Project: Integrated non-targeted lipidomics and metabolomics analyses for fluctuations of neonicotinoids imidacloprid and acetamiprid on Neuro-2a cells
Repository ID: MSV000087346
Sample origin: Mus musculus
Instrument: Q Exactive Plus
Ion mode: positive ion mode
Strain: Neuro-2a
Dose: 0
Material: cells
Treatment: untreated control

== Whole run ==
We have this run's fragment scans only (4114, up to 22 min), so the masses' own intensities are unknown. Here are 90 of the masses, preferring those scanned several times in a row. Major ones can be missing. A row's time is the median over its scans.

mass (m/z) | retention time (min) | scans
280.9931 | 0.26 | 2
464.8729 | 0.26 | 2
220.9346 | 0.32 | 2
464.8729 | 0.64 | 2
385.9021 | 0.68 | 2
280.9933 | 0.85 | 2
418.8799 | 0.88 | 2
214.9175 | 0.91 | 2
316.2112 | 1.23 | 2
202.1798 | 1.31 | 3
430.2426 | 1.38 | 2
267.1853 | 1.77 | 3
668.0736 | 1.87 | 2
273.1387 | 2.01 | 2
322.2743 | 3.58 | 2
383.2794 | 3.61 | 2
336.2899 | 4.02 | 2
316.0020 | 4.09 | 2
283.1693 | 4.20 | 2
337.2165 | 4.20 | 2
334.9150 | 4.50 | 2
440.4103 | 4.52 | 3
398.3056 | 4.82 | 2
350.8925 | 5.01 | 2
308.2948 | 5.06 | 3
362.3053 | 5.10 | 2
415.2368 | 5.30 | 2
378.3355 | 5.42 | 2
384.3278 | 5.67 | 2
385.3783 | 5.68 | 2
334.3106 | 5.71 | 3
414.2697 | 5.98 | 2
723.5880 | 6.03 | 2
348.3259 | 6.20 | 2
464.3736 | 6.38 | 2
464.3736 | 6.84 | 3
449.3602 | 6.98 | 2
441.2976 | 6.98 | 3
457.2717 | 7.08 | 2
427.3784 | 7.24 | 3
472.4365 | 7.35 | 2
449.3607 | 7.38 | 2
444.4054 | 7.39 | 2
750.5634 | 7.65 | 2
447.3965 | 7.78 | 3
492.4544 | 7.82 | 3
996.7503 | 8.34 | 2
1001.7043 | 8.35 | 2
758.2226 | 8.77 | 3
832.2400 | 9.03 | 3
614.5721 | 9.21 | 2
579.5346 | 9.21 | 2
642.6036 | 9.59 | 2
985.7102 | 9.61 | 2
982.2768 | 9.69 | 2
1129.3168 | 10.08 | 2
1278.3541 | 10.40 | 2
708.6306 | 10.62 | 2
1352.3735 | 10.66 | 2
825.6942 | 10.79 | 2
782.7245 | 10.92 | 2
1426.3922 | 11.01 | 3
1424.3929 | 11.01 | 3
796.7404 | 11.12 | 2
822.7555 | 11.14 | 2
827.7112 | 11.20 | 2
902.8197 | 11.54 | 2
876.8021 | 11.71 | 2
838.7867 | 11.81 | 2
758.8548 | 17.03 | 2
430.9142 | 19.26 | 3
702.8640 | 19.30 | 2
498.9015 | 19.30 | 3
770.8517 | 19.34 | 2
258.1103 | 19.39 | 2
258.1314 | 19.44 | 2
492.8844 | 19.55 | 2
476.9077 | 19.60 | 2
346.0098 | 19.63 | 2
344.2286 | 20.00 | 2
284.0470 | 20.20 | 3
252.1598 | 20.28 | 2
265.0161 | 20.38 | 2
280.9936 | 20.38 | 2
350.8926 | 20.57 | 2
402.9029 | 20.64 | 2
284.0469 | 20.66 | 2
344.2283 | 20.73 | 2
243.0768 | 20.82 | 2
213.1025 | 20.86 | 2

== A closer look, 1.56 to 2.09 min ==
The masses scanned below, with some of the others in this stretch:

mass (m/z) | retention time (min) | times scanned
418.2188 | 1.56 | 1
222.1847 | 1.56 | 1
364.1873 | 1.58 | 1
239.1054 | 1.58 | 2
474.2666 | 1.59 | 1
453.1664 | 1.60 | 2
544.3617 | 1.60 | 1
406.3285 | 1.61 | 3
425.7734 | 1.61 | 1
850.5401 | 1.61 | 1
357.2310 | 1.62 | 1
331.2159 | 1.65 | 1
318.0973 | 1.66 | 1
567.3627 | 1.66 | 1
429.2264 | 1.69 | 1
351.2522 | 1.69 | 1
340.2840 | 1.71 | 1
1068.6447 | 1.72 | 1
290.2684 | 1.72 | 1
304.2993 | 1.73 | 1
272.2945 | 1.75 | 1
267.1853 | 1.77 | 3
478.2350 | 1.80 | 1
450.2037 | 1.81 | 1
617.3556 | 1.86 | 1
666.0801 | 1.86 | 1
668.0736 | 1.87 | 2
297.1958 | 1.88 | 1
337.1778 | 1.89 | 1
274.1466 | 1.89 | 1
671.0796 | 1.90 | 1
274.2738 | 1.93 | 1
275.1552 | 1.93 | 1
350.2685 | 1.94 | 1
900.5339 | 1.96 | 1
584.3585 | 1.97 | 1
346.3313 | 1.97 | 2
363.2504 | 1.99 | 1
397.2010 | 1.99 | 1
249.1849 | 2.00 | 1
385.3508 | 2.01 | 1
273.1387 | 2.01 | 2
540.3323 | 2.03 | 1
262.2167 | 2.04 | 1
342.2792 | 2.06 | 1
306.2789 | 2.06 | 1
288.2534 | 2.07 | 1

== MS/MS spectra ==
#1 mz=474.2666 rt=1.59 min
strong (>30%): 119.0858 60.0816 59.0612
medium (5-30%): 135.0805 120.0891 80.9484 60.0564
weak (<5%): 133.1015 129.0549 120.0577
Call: Low-mass fragments fit 119.0858 C9H11+, 60.0816 C3H10N+, 59.0612 C2H7N2+.

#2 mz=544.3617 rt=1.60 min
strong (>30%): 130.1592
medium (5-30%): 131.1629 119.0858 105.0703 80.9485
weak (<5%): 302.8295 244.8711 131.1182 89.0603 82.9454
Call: Low-mass fragments fit 130.1592 C8H20N+, 119.0858 C9H11+, 105.0703 C8H9+.

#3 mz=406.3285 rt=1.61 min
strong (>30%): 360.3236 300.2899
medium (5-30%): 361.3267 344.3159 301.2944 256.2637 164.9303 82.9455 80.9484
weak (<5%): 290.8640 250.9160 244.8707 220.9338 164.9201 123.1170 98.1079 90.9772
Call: Ion formula probably C23H45NNaO3+. Another ion of the same compound would help confirm this.
Peaks:
  256.2637 = C16H34NO+
  300.2899 = C18H38NO2+
  344.3159 = C20H42NO3+ (C3H3Na lost)
  360.3236 = C22H43NNaO+ (CH2O2 lost)

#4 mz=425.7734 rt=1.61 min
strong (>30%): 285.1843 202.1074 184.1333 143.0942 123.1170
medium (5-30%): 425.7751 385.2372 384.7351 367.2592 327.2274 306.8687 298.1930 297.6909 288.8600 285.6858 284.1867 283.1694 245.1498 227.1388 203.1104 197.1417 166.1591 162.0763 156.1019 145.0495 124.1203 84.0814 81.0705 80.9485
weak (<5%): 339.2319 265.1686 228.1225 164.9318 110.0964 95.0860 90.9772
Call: Low-mass fragments fit 166.1591 C11H20N+, 84.0814 C5H10N+, 81.0705 C6H9+.

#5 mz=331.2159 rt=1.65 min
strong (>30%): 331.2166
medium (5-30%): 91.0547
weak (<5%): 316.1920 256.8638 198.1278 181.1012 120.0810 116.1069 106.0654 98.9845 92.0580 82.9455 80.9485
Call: Low-mass fragments fit 120.0810 C8H10N+, 106.0654 C7H8N+, 91.0547 C7H7+. Tentative formulas, best first: C23H27N2+, score 0.15.

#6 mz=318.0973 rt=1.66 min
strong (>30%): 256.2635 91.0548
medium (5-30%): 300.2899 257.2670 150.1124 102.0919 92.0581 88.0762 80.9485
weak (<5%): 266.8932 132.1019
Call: Low-mass fragments fit 150.1124 C6H16NO3+, 102.0919 C5H12NO+, 91.0548 C7H7+, 88.0762 C4H10NO+.

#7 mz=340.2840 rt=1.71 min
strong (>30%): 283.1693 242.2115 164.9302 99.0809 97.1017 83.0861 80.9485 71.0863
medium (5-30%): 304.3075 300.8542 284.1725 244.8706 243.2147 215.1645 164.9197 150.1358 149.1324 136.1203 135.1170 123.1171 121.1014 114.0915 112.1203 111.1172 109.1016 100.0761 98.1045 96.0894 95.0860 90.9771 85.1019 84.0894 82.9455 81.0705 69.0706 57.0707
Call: Ion formula probably C20H38NO3+.
Peaks:
  57.0707 = C4H9+
  69.0706 = C5H9+
  71.0863 = C5H11+
  81.0705 = C6H9+
  83.0861 = C6H11+
  85.1019 = C6H13+
  95.0860 = C7H11+
  97.1017 = C7H13+
  99.0809 = C6H11O+
  100.0761 = C5H10NO+
  109.1016 = C8H13+
  111.1172 = C8H15+
  114.0915 = C6H12NO+
  121.1014 = C9H13+
  135.1170 = C10H15+
  149.1324 = C11H17+
  215.1645 = C12H23O3+
  242.2115 = C14H28NO2+ (C6H10O lost)

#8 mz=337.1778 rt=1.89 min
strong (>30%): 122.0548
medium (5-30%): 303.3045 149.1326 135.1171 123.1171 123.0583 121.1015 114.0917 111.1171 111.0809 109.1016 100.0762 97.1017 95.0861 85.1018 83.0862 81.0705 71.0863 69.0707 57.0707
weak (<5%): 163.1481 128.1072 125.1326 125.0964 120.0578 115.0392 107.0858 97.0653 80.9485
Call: Low-mass fragments fit 149.1326 C11H17+, 135.1171 C10H15+, 121.1015 C9H13+, 114.0917 C6H12NO+, 111.1171 C8H15+, 111.0809 C7H11O+, 109.1016 C8H13+, 100.0762 C5H10NO+, 97.1017 C7H13+, 95.0861 C7H11+, 85.1018 C6H13+, 83.0862 C6H11+, 81.0705 C6H9+, 71.0863 C5H11+, 69.0707 C5H9+, 57.0707 C4H9+.

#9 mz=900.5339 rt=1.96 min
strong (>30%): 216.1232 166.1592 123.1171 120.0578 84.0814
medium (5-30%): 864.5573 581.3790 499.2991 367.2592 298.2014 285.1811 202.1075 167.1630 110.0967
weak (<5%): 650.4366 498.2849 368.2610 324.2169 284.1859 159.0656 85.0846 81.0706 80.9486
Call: Low-mass fragments fit 166.1592 C11H20N+, 110.0967 C7H12N+, 84.0814 C5H10N+.

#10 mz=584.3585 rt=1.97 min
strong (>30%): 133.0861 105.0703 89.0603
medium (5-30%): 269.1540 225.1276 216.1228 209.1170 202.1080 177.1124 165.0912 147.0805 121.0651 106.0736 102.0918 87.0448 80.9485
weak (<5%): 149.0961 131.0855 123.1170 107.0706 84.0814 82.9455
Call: Tentative formulas, best first: C34H50NO7+, score 0.73. Assuming C34H50NO7+: assigned ions: 269.1540 C18H21O2+, 225.1276 C16H17O+, 209.1170 C12H17O3+, 202.1080 C9H16NO4+, 165.0912 C10H13O2+, 149.0961 C10H13O+, 147.0805 C10H11O+, 121.0651 C8H9O+, 105.0703 C8H9+, 102.0918 C5H12NO+, 87.0448 C4H7O2+, 84.0814 C5H10N+.

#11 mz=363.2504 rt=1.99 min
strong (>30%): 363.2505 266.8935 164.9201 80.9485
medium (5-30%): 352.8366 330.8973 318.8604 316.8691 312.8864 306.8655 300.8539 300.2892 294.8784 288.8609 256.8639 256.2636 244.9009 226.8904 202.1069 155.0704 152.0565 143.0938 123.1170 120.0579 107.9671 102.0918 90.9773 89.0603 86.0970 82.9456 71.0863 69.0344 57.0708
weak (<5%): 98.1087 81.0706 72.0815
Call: Low-mass fragments fit 102.0918 C5H12NO+, 89.0603 C4H9O2+, 86.0970 C5H12N+, 71.0863 C5H11+, 69.0344 C4H5O+, 57.0708 C4H9+.

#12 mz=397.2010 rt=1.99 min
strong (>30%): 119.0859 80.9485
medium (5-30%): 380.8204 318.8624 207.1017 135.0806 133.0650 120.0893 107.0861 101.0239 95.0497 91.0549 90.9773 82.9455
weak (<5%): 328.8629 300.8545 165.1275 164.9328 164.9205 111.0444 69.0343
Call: Low-mass fragments fit 119.0859 C9H11+, 107.0861 C8H11+, 101.0239 C4H5O3+, 95.0497 C6H7O+, 91.0549 C7H7+.

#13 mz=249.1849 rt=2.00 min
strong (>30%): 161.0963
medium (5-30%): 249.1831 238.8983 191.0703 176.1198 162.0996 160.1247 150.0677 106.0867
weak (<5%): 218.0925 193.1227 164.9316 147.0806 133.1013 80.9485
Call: C16H25O2+; most likely C16H24O2 as [M+H]+. No structure assigned.
Peaks:
  150.0677 = C9H10O2+•
  161.0963 = C11H13O+ (C5H12O lost)
  193.1227 = C12H17O2+ (C4H8 lost)
  249.1831 = C16H25O2+ (precursor)

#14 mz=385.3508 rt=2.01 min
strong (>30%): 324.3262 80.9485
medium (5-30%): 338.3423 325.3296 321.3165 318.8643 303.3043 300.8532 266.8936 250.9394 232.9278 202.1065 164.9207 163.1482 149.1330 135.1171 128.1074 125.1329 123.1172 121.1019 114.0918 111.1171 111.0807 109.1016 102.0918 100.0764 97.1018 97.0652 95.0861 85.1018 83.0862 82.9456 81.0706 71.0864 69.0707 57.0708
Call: Ion formula probably C23H46NO3+. The selected precursor is its M+1 isotope peak.

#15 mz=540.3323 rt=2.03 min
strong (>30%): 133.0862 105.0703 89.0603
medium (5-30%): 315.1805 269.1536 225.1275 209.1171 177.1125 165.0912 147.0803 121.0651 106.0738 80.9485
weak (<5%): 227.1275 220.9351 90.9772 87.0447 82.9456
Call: Low-mass fragments fit 121.0651 C8H9O+, 105.0703 C8H9+, 89.0603 C4H9O2+.

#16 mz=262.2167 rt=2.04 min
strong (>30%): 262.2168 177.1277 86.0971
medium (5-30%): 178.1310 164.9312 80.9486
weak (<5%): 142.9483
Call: C17H28NO+; most likely C17H27NO as [M+H]+. No structure assigned.
Peaks:
  86.0971 = C5H12N+
  177.1277 = C12H17O+ (C5H11N lost)
  262.2168 = C17H28NO+ (precursor)

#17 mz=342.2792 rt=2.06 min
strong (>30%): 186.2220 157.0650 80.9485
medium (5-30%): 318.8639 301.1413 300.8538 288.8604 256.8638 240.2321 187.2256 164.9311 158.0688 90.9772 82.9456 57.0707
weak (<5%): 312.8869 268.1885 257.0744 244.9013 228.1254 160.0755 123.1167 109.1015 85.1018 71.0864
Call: C23H36NO+; most likely C23H35NO as [M+H]+. No structure assigned. Likely class: Naphthalenes.
Structure candidates for C23H35NO [M+H]+, most likely first:
  CCCCCCCCCCCCNCc1c(O)ccc2ccccc12 (in silico) (0.17)
  not listed (0.83)
Peaks:
  57.0707 = C4H9+
  71.0864 = C5H11+
  85.1018 = C6H13+
  157.0650 = C11H9O+
  186.2220 = C12H28N+
  240.2321 = C15H30NO+

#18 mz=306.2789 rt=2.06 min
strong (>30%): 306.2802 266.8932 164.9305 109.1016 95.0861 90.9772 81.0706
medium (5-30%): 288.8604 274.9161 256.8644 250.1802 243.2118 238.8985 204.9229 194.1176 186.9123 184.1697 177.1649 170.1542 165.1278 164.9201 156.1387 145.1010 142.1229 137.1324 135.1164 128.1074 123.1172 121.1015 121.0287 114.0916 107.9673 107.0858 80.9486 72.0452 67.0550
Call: Ion formula probably C20H36NO+.

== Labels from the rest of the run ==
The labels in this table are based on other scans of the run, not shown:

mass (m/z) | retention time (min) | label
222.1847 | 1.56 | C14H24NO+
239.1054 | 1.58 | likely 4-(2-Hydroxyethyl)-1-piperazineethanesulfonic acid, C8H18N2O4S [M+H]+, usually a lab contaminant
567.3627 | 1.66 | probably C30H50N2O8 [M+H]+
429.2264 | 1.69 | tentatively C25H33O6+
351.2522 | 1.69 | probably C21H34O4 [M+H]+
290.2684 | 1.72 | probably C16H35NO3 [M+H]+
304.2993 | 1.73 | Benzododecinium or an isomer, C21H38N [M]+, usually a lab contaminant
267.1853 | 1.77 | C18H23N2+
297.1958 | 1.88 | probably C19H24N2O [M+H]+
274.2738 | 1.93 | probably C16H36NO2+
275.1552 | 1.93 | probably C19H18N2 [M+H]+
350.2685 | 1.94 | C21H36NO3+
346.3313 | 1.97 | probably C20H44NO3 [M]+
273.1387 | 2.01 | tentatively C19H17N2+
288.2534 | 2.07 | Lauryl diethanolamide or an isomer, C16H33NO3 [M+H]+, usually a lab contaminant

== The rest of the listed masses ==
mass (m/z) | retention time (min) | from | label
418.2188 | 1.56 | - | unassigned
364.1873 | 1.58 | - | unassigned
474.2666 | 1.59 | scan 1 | unassigned
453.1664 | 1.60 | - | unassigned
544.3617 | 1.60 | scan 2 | unassigned
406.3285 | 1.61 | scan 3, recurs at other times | tentatively C23H45NNaO3+ (perhaps background, or a peak's tail)
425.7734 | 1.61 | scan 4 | unassigned
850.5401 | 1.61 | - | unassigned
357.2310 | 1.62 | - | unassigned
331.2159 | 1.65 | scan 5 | unassigned
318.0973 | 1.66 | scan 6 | unassigned
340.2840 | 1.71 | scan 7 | tentatively C20H38NO3+
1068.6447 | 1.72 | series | likely a PEG-type polymer or detergent, in a series with steps of C2H4O
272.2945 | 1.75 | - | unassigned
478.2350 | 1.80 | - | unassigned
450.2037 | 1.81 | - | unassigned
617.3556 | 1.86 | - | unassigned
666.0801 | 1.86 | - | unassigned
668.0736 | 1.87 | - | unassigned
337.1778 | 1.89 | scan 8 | unassigned
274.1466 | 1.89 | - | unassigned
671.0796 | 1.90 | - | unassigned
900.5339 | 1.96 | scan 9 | unassigned
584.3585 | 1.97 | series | likely a PEG-type polymer or detergent, in a series with steps of C2H4O
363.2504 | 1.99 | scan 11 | unassigned
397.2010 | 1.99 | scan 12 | unassigned
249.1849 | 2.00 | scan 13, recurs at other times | probably C16H24O2 [M+H]+ (perhaps background, or a peak's tail)
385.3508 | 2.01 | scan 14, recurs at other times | perhaps an isotope peak of C23H46NO3+ (perhaps background, or a peak's tail)
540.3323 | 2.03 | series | likely a PEG-type polymer or detergent, in a series with steps of C2H4O
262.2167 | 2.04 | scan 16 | probably C17H27NO [M+H]+
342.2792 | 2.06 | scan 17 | probably C23H35NO [M+H]+
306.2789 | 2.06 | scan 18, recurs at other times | tentatively C20H36NO+ (perhaps background, or a peak's tail)